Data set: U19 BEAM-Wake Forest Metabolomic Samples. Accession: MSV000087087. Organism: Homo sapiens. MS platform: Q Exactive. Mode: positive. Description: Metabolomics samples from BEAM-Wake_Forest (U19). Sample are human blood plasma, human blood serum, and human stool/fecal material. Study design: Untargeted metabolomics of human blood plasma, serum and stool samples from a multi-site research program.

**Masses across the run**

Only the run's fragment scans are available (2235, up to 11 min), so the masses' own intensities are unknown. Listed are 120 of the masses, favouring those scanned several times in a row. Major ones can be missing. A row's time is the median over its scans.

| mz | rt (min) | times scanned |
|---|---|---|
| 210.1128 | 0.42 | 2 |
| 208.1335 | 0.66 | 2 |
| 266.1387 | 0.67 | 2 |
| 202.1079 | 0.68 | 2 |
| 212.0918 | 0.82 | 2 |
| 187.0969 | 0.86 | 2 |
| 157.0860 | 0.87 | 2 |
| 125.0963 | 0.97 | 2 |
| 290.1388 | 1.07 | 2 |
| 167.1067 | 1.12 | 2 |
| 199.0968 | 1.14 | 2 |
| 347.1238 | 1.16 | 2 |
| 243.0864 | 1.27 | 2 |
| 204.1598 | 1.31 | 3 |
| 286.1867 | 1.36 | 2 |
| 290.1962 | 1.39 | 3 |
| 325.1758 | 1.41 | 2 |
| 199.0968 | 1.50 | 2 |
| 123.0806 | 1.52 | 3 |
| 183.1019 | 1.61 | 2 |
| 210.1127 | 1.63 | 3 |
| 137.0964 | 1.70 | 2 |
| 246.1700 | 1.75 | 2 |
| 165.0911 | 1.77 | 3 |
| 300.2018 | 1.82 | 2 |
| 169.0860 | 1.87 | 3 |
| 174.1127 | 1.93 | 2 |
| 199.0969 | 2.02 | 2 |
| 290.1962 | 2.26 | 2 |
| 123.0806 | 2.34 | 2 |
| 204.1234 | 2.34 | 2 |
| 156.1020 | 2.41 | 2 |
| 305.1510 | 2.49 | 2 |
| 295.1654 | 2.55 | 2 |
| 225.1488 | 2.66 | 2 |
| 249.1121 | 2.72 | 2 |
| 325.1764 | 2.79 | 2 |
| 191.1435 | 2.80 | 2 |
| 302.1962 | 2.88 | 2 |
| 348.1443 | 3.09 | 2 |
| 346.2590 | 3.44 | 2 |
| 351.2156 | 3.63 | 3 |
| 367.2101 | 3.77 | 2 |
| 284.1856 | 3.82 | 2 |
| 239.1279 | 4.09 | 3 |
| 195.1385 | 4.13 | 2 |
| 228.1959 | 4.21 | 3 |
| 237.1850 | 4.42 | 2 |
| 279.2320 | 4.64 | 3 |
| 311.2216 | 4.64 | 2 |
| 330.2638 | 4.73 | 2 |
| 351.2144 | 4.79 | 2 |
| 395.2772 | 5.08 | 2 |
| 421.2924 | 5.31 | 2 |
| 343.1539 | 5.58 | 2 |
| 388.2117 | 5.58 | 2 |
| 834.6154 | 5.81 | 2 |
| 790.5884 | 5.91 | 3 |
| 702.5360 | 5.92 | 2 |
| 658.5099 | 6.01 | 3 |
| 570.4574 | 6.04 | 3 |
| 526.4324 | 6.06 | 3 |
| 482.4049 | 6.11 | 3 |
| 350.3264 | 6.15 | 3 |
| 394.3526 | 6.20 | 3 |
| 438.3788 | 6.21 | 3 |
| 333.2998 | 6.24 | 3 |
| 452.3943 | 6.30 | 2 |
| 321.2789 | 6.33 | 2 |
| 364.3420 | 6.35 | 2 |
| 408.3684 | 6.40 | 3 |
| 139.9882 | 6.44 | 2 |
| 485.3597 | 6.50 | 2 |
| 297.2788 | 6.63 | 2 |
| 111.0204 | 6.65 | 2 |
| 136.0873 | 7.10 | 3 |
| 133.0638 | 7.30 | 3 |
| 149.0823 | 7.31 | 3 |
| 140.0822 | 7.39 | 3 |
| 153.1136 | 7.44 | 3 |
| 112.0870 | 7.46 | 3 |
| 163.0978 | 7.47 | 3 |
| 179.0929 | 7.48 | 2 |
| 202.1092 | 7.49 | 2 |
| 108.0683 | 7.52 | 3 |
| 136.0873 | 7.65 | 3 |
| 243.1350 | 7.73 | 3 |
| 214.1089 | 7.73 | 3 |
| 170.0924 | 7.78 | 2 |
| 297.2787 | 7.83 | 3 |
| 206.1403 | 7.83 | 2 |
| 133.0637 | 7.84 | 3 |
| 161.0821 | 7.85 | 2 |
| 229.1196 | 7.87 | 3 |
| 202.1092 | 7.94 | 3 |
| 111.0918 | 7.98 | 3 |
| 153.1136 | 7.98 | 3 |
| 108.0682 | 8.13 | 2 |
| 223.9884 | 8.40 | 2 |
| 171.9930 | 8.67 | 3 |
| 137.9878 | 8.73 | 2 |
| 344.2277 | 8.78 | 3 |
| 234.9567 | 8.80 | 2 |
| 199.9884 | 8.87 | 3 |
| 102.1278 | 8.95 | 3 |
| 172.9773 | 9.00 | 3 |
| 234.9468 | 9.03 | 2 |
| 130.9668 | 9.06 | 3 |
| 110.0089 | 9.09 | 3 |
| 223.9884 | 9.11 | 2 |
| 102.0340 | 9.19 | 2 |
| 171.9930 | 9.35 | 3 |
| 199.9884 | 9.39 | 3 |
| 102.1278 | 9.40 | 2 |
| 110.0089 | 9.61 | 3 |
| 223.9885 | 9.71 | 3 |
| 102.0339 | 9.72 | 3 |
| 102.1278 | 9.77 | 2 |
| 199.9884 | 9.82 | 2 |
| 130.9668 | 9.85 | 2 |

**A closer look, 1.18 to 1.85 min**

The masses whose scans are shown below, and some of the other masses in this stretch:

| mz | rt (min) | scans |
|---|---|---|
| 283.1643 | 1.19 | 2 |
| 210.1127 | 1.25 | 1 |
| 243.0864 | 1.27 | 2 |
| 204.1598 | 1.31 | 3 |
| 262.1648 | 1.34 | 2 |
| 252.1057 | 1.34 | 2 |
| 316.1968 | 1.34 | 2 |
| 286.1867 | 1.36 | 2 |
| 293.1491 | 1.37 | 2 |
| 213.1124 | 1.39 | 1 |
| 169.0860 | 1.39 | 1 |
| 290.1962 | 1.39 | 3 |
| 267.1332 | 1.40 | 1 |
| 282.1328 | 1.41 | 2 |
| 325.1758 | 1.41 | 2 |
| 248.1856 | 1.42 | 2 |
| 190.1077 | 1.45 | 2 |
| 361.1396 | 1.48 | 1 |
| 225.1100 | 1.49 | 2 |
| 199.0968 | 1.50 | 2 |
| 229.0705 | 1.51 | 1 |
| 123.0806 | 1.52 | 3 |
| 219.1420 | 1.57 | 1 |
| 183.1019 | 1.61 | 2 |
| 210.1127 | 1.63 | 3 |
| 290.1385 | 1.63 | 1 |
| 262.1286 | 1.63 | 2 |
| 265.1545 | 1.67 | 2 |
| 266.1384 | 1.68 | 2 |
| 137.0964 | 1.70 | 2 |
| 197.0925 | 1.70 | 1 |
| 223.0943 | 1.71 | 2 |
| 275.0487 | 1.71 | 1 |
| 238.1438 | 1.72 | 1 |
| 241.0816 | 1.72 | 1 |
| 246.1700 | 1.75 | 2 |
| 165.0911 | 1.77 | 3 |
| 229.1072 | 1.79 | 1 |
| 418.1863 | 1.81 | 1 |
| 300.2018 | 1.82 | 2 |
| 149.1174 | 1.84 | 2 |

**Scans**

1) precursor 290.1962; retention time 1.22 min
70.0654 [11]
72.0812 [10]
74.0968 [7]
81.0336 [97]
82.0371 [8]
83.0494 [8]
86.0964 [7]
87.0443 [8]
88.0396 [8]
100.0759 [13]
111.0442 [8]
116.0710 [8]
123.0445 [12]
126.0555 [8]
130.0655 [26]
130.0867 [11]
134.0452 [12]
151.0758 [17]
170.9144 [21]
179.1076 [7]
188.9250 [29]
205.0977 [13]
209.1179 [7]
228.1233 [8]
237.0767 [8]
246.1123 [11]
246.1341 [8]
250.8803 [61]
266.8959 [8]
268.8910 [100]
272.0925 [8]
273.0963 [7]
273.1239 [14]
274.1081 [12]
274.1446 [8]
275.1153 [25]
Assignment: Ion formula probably C14H28NO5+. This scan alone may not settle the call.

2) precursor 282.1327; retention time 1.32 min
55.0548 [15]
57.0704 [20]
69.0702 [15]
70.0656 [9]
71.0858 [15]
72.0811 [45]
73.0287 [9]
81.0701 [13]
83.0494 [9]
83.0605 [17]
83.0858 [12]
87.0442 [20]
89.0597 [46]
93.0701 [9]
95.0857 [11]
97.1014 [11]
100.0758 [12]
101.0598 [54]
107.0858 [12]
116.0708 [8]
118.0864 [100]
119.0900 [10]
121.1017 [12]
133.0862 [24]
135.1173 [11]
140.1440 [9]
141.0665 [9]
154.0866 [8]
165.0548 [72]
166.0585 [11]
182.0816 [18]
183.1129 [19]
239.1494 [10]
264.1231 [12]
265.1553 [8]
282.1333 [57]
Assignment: Ion C14H20NO5+, likely [M+H]+ of C14H19NO5; structure open.
Peak formulas, by exact mass: 55.0548 C4H7+ | 57.0704 C4H9+ | 69.0702 C5H9+ | 70.0656 C4H8N+ | 71.0858 C5H11+ | 72.0811 C4H10N+ | 73.0287 C3H5O2+ | 81.0701 C6H9+ | 83.0494 C5H7O+ (C9H13NO4 lost) | 83.0858 C6H11+ (C8H9NO5 lost) | 87.0442 C4H7O2+ (C10H13NO3 lost) | 89.0597 C4H9O2+ (C10H11NO3 lost) | 93.0701 C7H9+ (C7H11NO5 lost) | 95.0857 C7H11+ (C7H9NO5 lost) | 97.1014 C7H13+ (C7H7NO5 lost) | 100.0758 C5H10NO+ (C9H10O4 lost) | 101.0598 C5H9O2+ (C9H11NO3 lost) | 107.0858 C8H11+ (C6H9NO5 lost) | 116.0708 C5H10NO2+ (C9H10O3 lost) | 118.0864 C5H12NO2+ (C9H8O3 lost) | 121.1017 C9H13+ (C5H7NO5 lost) | 133.0862 C6H13O3+ (C8H7NO2 lost) | 135.1173 C10H15+ (C4H5NO5 lost) | 154.0866 C8H12NO2+ (C6H8O3 lost) | 165.0548 C9H9O3+ (C5H11NO2 lost) | 182.0816 C9H12NO3+ (C5H8O2 lost) | 264.1231 C14H18NO4+ (H2O lost) | 282.1333 C14H20NO5+ (precursor)

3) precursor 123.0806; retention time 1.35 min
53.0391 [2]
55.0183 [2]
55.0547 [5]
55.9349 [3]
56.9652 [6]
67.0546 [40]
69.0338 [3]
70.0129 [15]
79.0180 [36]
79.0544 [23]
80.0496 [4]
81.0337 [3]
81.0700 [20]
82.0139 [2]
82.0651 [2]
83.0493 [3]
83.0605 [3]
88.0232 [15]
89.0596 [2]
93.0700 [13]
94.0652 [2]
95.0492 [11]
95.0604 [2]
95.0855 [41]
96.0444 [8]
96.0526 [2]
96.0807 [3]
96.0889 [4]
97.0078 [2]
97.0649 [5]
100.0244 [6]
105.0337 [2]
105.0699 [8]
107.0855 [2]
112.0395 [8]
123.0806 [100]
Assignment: Ion C8H11O+, likely [M+H]+ of C8H10O; structure open.
Peak formulas, by exact mass: 53.0391 C4H5+ (C4H6O lost) | 55.0183 C3H3O+ (C5H8 lost) | 55.0547 C4H7+ (C4H4O lost) | 67.0546 C5H7+ (C3H4O lost) | 69.0338 C4H5O+ (C4H6 lost) | 79.0180 C5H3O+ (C3H8 lost) | 79.0544 C6H7+ (C2H4O lost) | 81.0337 C5H5O+ (C3H6 lost) | 81.0700 C6H9+ (C2H2O lost) | 83.0493 C5H7O+ (C3H4 lost) | 93.0700 C7H9+ (CH2O lost) | 95.0492 C6H7O+ (C2H4 lost) | 95.0855 C7H11+ (CO lost) | 97.0649 C6H9O+ (C2H2 lost) | 105.0699 C8H9+ (H2O lost) | 123.0806 C8H11O+ (precursor)

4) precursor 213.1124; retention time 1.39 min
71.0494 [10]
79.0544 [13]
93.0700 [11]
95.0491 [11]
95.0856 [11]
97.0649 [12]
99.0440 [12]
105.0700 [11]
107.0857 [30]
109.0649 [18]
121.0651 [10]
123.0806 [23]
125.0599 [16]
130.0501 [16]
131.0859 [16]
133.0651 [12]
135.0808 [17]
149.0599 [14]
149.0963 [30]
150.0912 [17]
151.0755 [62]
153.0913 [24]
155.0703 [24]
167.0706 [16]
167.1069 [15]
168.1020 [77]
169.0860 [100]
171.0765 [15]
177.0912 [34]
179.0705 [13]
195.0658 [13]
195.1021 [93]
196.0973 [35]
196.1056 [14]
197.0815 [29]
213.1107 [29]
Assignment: Ion C11H17O4+, likely [M+H]+ of C11H16O4; structure open.
Peak formulas, by exact mass: 71.0494 C4H7O+ (C7H10O3 lost) | 79.0544 C6H7+ (C5H10O4 lost) | 93.0700 C7H9+ (C4H8O4 lost) | 95.0491 C6H7O+ (C5H10O3 lost) | 95.0856 C7H11+ (C4H6O4 lost) | 97.0649 C6H9O+ (C5H8O3 lost) | 99.0440 C5H7O2+ (C6H10O2 lost) | 105.0700 C8H9+ (C3H8O4 lost) | 107.0857 C8H11+ (C3H6O4 lost) | 109.0649 C7H9O+ (C4H8O3 lost) | 121.0651 C8H9O+ (C3H8O3 lost) | 123.0806 C8H11O+ (C3H6O3 lost) | 125.0599 C7H9O2+ (C4H8O2 lost) | 131.0859 C10H11+ | 133.0651 C9H9O+ | 135.0808 C9H11O+ (C2H6O3 lost) | 149.0599 C9H9O2+ | 149.0963 C10H13O+ (CH2O2 + H2O lost) | 151.0755 C9H11O2+ (C2H6O2 lost) | 153.0913 C9H13O2+ (C2H4O2 lost) | 155.0703 C8H11O3+ (C3H6O lost) | 167.0706 C9H11O3+ (C2H6O lost) | 167.1069 C10H15O2+ (CH2O2 lost) | 169.0860 C9H13O3+ (C2H4O lost) | 177.0912 C11H13O2+ (2 H2O lost) | 179.0705 C10H11O3+ | 195.1021 C11H15O3+ (H2O lost) | 197.0815 C10H13O4+ (CH4 lost) | 213.1107 C11H17O4+ (precursor)

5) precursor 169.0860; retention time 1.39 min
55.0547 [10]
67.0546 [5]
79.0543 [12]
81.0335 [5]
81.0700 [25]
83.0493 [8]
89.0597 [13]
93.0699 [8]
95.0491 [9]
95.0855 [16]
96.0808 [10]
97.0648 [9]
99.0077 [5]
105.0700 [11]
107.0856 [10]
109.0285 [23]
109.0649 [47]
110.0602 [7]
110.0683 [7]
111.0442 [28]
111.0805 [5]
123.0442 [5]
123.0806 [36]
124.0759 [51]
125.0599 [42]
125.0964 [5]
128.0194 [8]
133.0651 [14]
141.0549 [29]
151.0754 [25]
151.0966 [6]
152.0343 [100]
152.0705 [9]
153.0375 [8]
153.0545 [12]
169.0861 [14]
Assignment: Ion C9H13O3+, likely [M+H]+ of C9H12O3; structure open.
Peak formulas, by exact mass: 55.0547 C4H7+ (C5H6O3 lost) | 67.0546 C5H7+ (C4H6O3 lost) | 79.0543 C6H7+ (C3H6O3 lost) | 81.0335 C5H5O+ (C4H8O2 lost) | 81.0700 C6H9+ (C3H4O3 lost) | 83.0493 C5H7O+ (C4H6O2 lost) | 89.0597 C4H9O2+ (C5H4O lost) | 93.0699 C7H9+ (C2H4O3 lost) | 95.0491 C6H7O+ (C3H6O2 lost) | 95.0855 C7H11+ (C2H2O3 lost) | 97.0648 C6H9O+ (C3H4O2 lost) | 99.0077 C4H3O3+ (C5H10 lost) | 105.0700 C8H9+ (CH2O2 + H2O lost) | 107.0856 C8H11+ (CH2O3 lost) | 109.0285 C6H5O2+ (C3H8O lost) | 109.0649 C7H9O+ (C2H4O2 lost) | 111.0442 C6H7O2+ (C3H6O lost) | 111.0805 C7H11O+ (C2H2O2 lost) | 123.0442 C7H7O2+ (C2H6O lost) | 123.0806 C8H11O+ (CH2O2 lost) | 125.0599 C7H9O2+ (C2H4O lost) | 125.0964 C8H13O+ (CO2 lost) | 133.0651 C9H9O+ (2 H2O lost) | 141.0549 C7H9O3+ (C2H4 lost) | 151.0754 C9H11O2+ (H2O lost) | 153.0545 C8H9O3+ (CH4 lost) | 169.0861 C9H13O3+ (precursor)

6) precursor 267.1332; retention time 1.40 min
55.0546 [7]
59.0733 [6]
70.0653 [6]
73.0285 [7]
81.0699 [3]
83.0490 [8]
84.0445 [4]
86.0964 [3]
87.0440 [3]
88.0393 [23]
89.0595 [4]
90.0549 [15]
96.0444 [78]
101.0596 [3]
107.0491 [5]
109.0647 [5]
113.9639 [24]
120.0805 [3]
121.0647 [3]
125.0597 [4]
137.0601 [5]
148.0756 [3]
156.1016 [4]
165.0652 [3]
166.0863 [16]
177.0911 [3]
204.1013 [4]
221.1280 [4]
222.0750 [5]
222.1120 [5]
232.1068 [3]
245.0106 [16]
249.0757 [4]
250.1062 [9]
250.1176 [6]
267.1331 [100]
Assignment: Ion formula probably C13H19N2O4+. This scan alone may not settle the call.
Peak formulas, by exact mass: 55.0546 C4H7+ | 70.0653 C4H8N+ (C9H11NO4 lost) | 73.0285 C3H5O2+ (C10H14N2O2 lost) | 81.0699 C6H9+ (C7H10N2O4 lost) | 83.0490 C5H7O+ (C8H12N2O3 lost) | 84.0445 C4H6NO+ (C9H13NO3 lost) | 86.0964 C5H12N+ (C8H7NO4 lost) | 87.0440 C4H7O2+ (C9H12N2O2 lost) | 88.0393 C3H6NO2+ (C10H13NO2 lost) | 89.0595 C4H9O2+ (C9H10N2O2 lost) | 90.0549 C3H8NO2+ (C10H11NO2 lost) | 96.0444 C5H6NO+ (C8H13NO3 lost) | 101.0596 C5H9O2+ (C8H10N2O2 lost) | 107.0491 C7H7O+ (C6H12N2O3 lost) | 109.0647 C7H9O+ (C6H10N2O3 lost) | 120.0805 C8H10N+ (C5H9NO4 lost) | 121.0647 C8H9O+ (C5H10N2O3 lost) | 125.0597 C7H9O2+ (C6H10N2O2 lost) | 137.0601 C8H9O2+ (C5H10N2O2 lost) | 148.0756 C9H10NO+ (C4H9NO3 lost) | 156.1016 C8H14NO2+ (C5H5NO2 lost) | 165.0652 C8H9N2O2+ (C5H10O2 lost) | 166.0863 C9H12NO2+ (C4H7NO2 lost) | 177.0911 C11H13O2+ (C2H6N2O2 lost) | 204.1013 C12H14NO2+ (CH5NO2 lost) | 221.1280 C12H17N2O2+ (CH2O2 lost) | 222.1120 C12H16NO3+ (CH3NO lost) | 267.1331 C13H19N2O4+ (precursor)

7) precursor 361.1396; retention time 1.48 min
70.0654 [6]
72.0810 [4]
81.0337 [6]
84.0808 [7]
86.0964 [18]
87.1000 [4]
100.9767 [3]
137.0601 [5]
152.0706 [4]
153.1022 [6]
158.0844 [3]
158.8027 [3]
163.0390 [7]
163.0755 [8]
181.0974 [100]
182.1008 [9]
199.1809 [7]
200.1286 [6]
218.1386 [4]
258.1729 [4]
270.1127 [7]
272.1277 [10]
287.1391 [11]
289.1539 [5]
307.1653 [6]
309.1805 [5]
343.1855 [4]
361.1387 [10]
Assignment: Ion C18H21N2O6+, likely [M+H]+ of C18H20N2O6; structure open.
Peak formulas, by exact mass: 70.0654 C4H8N+ | 81.0337 C5H5O+ | 84.0808 C5H10N+ | 86.0964 C5H12N+ | 137.0601 C8H9O2+ | 153.1022 C8H13N2O+ | 163.0390 C9H7O3+ (C9H14N2O3 lost) | 163.0755 C10H11O2+ (C8H10N2O4 lost) | 181.0974 C9H13N2O2+ (C9H8O4 lost) | 270.1127 C16H16NO3+ (C2H5NO3 lost) | 272.1277 C16H18NO3+ (C2H3NO3 lost) | 287.1391 C16H19N2O3+ (C2H2O3 lost) | 361.1387 C18H21N2O6+ (precursor)

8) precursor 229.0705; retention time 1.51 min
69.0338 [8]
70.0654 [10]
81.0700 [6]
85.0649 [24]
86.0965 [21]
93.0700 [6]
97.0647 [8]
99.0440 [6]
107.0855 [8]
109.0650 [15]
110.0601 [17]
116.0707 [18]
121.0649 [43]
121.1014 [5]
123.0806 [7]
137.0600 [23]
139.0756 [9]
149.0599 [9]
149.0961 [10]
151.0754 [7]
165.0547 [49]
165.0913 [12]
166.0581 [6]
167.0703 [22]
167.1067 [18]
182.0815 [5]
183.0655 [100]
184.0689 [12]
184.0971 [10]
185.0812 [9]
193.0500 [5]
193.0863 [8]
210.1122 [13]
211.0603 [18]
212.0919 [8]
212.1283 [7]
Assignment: Formula only (level 4): C10H12O6, [M+H]+.
Peak formulas, by exact mass: 69.0338 C4H5O+ (C6H8O5 lost) | 81.0700 C6H9+ (C4H4O6 lost) | 85.0649 C5H9O+ (C5H4O5 lost) | 93.0700 C7H9+ (C3H4O6 lost) | 97.0647 C6H9O+ (C4H4O5 lost) | 99.0440 C5H7O2+ (C5H6O4 lost) | 107.0855 C8H11+ (C2H2O6 lost) | 109.0650 C7H9O+ (C3H4O5 lost) | 121.0649 C8H9O+ (C2H4O5 lost) | 123.0806 C8H11O+ (C2H2O5 lost) | 137.0600 C8H9O2+ (C2H4O4 lost) | 139.0756 C8H11O2+ (C2H2O4 lost) | 149.0599 C9H9O2+ (CH4O4 lost) | 151.0754 C9H11O2+ (CH2O4 lost) | 165.0547 C9H9O3+ (CH2O2 + H2O lost) | 167.0703 C9H11O3+ (CH2O3 lost) | 183.0655 C9H11O4+ (CH2O2 lost) | 185.0812 C9H13O4+ (CO2 lost) | 193.0500 C10H9O4+ (2 H2O lost) | 211.0603 C10H11O5+ (H2O lost)

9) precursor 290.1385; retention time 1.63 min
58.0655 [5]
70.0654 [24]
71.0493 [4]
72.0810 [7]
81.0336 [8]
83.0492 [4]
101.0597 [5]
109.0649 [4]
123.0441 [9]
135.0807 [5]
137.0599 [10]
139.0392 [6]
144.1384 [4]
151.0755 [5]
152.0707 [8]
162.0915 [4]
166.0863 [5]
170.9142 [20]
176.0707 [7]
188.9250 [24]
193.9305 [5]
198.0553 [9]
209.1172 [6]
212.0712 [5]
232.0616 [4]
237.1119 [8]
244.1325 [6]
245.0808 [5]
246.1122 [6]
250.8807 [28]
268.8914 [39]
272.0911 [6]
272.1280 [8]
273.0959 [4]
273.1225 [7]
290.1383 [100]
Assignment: Ion formula probably C16H20NO4+.
Peak formulas, by exact mass: 58.0655 C3H8N+ | 70.0654 C4H8N+ | 71.0493 C4H7O+ | 72.0810 C4H10N+ | 81.0336 C5H5O+ | 83.0492 C5H7O+ | 101.0597 C5H9O2+ (C11H11NO2 lost) | 109.0649 C7H9O+ (C9H11NO3 lost) | 123.0441 C7H7O2+ (C9H13NO2 lost) | 135.0807 C9H11O+ (C7H9NO3 lost) | 137.0599 C8H9O2+ (C8H11NO2 lost) | 139.0392 C7H7O3+ (C9H13NO lost) | 151.0755 C9H11O2+ (C7H9NO2 lost) | 152.0707 C8H10NO2+ (C8H10O2 lost) | 162.0915 C10H12NO+ (C6H8O3 lost) | 166.0863 C9H12NO2+ (C7H8O2 lost) | 176.0707 C10H10NO2+ (C6H10O2 lost) | 209.1172 C12H17O3+ (C4H3NO lost) | 212.0712 C13H10NO2+ | 232.0616 C12H10NO4+ (C4H10 lost) | 237.1119 C13H17O4+ (C3H3N lost) | 244.1325 C15H18NO2+ (CH2O2 lost) | 245.0808 C14H13O4+ (C2H7N lost) | 246.1122 C14H16NO3+ (C2H4O lost) | 272.1280 C16H18NO3+ (H2O lost) | 290.1383 C16H20NO4+ (precursor)
Ranked candidates for C16H16O4 [M+NH4]+: Vestitol, COc1ccc(C2COc3cc(O)ccc3C2)c(O)c1 10% | none of these 90%

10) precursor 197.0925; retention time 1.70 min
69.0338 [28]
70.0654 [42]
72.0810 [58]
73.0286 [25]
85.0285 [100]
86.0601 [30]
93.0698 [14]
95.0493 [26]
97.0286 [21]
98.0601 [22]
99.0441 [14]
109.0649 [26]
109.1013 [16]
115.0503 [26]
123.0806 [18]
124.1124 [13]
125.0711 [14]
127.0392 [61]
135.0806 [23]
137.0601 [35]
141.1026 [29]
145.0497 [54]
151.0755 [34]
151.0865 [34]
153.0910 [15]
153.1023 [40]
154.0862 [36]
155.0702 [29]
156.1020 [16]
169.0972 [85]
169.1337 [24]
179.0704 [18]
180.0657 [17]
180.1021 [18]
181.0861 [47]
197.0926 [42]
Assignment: Ion C9H13N2O3+; neutral C9H12N2O3, RDBE 5; structure open.
Peak formulas, by exact mass: 69.0338 C4H5O+ (C5H8N2O2 lost) | 70.0654 C4H8N+ (C5H5NO3 lost) | 72.0810 C4H10N+ (C5H3NO3 lost) | 73.0286 C3H5O2+ (C6H8N2O lost) | 85.0285 C4H5O2+ (C5H8N2O lost) | 86.0601 C4H8NO+ (C5H5NO2 lost) | 93.0698 C7H9+ (C2H4N2O3 lost) | 95.0493 C6H7O+ (C3H6N2O2 lost) | 97.0286 C5H5O2+ (C4H8N2O lost) | 98.0601 C5H8NO+ (C4H5NO2 lost) | 99.0441 C5H7O2+ (C4H6N2O lost) | 109.0649 C7H9O+ (C2H4N2O2 lost) | 109.1013 C8H13+ (CN2O3 lost) | 115.0503 C4H7N2O2+ (C5H6O lost) | 123.0806 C8H11O+ (CH2N2O2 lost) | 125.0711 C6H9N2O+ (C3H4O2 lost) | 127.0392 C6H7O3+ (C3H6N2 lost) | 137.0601 C8H9O2+ (CH4N2O lost) | 141.1026 C7H13N2O+ (C2O2 lost) | 151.0865 C8H11N2O+ (CH2O2 lost) | 153.1023 C8H13N2O+ (CO2 lost) | 154.0862 C8H12NO2+ (HNCO lost) | 155.0702 C8H11O3+ (CH2N2 lost) | 169.0972 C8H13N2O2+ (CO lost) | 180.0657 C9H10NO3+ (NH3 lost) | 197.0926 C9H13N2O3+ (precursor)

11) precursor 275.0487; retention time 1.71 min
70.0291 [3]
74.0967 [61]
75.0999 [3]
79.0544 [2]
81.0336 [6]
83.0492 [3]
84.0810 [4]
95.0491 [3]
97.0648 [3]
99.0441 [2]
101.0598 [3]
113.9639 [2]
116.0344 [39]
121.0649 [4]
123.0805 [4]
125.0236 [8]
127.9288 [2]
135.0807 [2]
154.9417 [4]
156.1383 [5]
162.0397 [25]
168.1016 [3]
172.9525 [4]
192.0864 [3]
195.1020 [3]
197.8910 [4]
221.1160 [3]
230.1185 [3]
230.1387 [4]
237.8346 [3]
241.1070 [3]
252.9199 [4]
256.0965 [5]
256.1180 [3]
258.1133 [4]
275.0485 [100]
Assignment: Ion formula probably C13H11N2O3S+. This scan alone may not settle the call.

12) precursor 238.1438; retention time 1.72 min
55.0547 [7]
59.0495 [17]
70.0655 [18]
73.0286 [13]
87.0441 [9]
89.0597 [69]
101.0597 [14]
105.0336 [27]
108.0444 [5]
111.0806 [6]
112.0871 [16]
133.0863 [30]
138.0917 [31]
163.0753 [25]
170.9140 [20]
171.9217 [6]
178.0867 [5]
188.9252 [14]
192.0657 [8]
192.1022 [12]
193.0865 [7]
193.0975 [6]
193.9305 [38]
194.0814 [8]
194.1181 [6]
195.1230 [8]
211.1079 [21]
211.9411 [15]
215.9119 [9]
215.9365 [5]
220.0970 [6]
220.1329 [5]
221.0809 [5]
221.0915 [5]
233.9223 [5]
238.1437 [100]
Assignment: Ion formula probably C13H20NO3+.
Peak formulas, by exact mass: 55.0547 C4H7+ (C9H13NO3 lost) | 59.0495 C3H7O+ (C10H13NO2 lost) | 70.0655 C4H8N+ (C9H12O3 lost) | 73.0286 C3H5O2+ (C10H15NO lost) | 87.0441 C4H7O2+ (C9H13NO lost) | 101.0597 C5H9O2+ (C8H11NO lost) | 105.0336 C7H5O+ (C6H15NO2 lost) | 108.0444 C6H6NO+ (C7H14O2 lost) | 111.0806 C7H11O+ (C6H9NO2 lost) | 138.0917 C8H12NO+ (C5H8O2 lost) | 163.0753 C10H11O2+ (C3H9NO lost) | 178.0867 C10H12NO2+ (C3H8O lost) | 192.1022 C11H14NO2+ (C2H6O lost) | 193.0865 C11H13O3+ (C2H7N lost) | 194.0814 C10H12NO3+ (C3H8 lost) | 194.1181 C11H16NO2+ (C2H4O lost) | 220.1329 C13H18NO2+ (H2O lost) | 238.1437 C13H20NO3+ (precursor)

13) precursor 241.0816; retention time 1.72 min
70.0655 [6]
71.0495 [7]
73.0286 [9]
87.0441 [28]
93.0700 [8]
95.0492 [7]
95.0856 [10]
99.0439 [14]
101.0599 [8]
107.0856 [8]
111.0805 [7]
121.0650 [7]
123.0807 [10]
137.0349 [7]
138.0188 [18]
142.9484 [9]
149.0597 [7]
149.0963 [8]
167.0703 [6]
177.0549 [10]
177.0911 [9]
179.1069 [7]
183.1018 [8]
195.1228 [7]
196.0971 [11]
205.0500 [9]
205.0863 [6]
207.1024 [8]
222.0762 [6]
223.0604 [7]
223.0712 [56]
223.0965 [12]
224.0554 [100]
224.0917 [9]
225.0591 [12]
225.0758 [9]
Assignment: Composition C10H13N2O5+; not identified further.
Peak formulas, by exact mass: 70.0655 C4H8N+ (C6H5NO5 lost) | 71.0495 C4H7O+ (C6H6N2O4 lost) | 73.0286 C3H5O2+ (C7H8N2O3 lost) | 87.0441 C4H7O2+ (C6H6N2O3 lost) | 93.0700 C7H9+ (C3H4N2O5 lost) | 95.0492 C6H7O+ (C4H6N2O4 lost) | 95.0856 C7H11+ (C3H2N2O5 lost) | 99.0439 C5H7O2+ (C5H6N2O3 lost) | 101.0599 C5H9O2+ (C5H4N2O3 lost) | 107.0856 C8H11+ (C2H2N2O5 lost) | 111.0805 C7H11O+ (C3H2N2O4 lost) | 121.0650 C8H9O+ (C2H4N2O4 lost) | 123.0807 C8H11O+ (C2H2N2O4 lost) | 137.0349 C6H5N2O2+ (C4H8O3 lost) | 138.0188 C6H4NO3+ (C4H9NO2 lost) | 149.0597 C9H9O2+ (CH4N2O3 lost) | 167.0703 C9H11O3+ (CH2N2O2 lost) | 223.0712 C10H11N2O4+ (H2O lost) | 224.0554 C10H10NO5+ (NH3 lost)

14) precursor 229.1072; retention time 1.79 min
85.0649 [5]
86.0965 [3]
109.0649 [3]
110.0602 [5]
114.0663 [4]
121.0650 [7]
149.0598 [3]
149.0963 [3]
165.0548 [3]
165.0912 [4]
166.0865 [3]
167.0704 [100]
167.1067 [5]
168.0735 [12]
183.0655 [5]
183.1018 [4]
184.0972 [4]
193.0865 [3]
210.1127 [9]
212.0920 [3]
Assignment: Ion C11H17O5+, likely [M+H]+ of C11H16O5; structure open.
Peak formulas, by exact mass: 85.0649 C5H9O+ (C6H8O4 lost) | 121.0650 C8H9O+ (C3H8O4 lost) | 167.0704 C9H11O3+ (C2H6O2 lost) | 167.1067 C10H15O2+ (CH2O3 lost) | 183.0655 C9H11O4+ (C2H6O lost) | 183.1018 C10H15O3+ (CH2O2 lost)

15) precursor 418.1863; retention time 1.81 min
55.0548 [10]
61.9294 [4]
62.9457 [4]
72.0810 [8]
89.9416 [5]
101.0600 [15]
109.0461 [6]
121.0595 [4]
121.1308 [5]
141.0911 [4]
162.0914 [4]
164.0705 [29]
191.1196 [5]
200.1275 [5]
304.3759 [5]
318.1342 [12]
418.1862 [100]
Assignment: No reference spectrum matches. Formula: undetermined. Low-mass fragments fit 141.0911 C8H13O2+, 101.0600 C5H9O2+, 72.0810 C4H10N+, 55.0548 C4H7+.

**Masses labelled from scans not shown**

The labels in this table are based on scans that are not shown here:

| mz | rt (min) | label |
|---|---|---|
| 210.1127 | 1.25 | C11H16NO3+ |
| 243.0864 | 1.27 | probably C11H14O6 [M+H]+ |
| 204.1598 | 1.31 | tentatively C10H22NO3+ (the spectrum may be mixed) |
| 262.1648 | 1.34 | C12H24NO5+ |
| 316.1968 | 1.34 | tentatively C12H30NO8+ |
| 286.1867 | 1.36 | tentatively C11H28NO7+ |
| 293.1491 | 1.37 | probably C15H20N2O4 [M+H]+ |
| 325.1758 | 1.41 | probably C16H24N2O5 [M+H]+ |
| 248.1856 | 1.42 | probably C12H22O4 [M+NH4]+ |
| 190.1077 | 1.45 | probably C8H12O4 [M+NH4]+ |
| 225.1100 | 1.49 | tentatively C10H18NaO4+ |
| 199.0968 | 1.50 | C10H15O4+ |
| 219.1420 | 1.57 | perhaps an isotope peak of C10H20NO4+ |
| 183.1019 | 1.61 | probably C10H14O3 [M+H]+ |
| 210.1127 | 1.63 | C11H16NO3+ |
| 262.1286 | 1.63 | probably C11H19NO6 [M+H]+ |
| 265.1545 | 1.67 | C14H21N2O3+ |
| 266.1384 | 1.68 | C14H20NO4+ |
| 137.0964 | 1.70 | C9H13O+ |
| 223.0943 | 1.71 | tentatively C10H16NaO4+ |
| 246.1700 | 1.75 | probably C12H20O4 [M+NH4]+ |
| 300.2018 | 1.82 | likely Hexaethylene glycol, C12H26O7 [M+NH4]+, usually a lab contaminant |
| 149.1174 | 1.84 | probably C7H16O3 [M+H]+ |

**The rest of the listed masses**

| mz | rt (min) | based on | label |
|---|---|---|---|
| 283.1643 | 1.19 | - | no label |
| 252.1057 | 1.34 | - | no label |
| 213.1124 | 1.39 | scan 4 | probably C11H16O4 [M+H]+ |
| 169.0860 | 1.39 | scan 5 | probably C9H12O3 [M+H]+ |
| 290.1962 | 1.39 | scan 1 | tentatively C14H28NO5+ |
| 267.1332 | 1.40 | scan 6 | tentatively C13H19N2O4+ |
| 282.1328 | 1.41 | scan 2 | probably C14H19NO5 [M+H]+ |
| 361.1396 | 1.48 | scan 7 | probably C18H20N2O6 [M+H]+ |
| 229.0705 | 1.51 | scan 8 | probably C10H12O6 [M+H]+ |
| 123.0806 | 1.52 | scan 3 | probably C8H10O [M+H]+ |
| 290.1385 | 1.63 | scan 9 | tentatively C16H20NO4+ |
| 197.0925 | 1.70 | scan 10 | C9H13N2O3+ |
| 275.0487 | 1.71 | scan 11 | tentatively C13H11N2O3S+ |
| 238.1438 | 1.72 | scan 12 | tentatively C13H20NO3+ |
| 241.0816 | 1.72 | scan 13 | C10H13N2O5+ |
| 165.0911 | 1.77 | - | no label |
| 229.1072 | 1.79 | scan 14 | probably C11H16O5 [M+H]+ |
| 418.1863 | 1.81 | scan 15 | no label |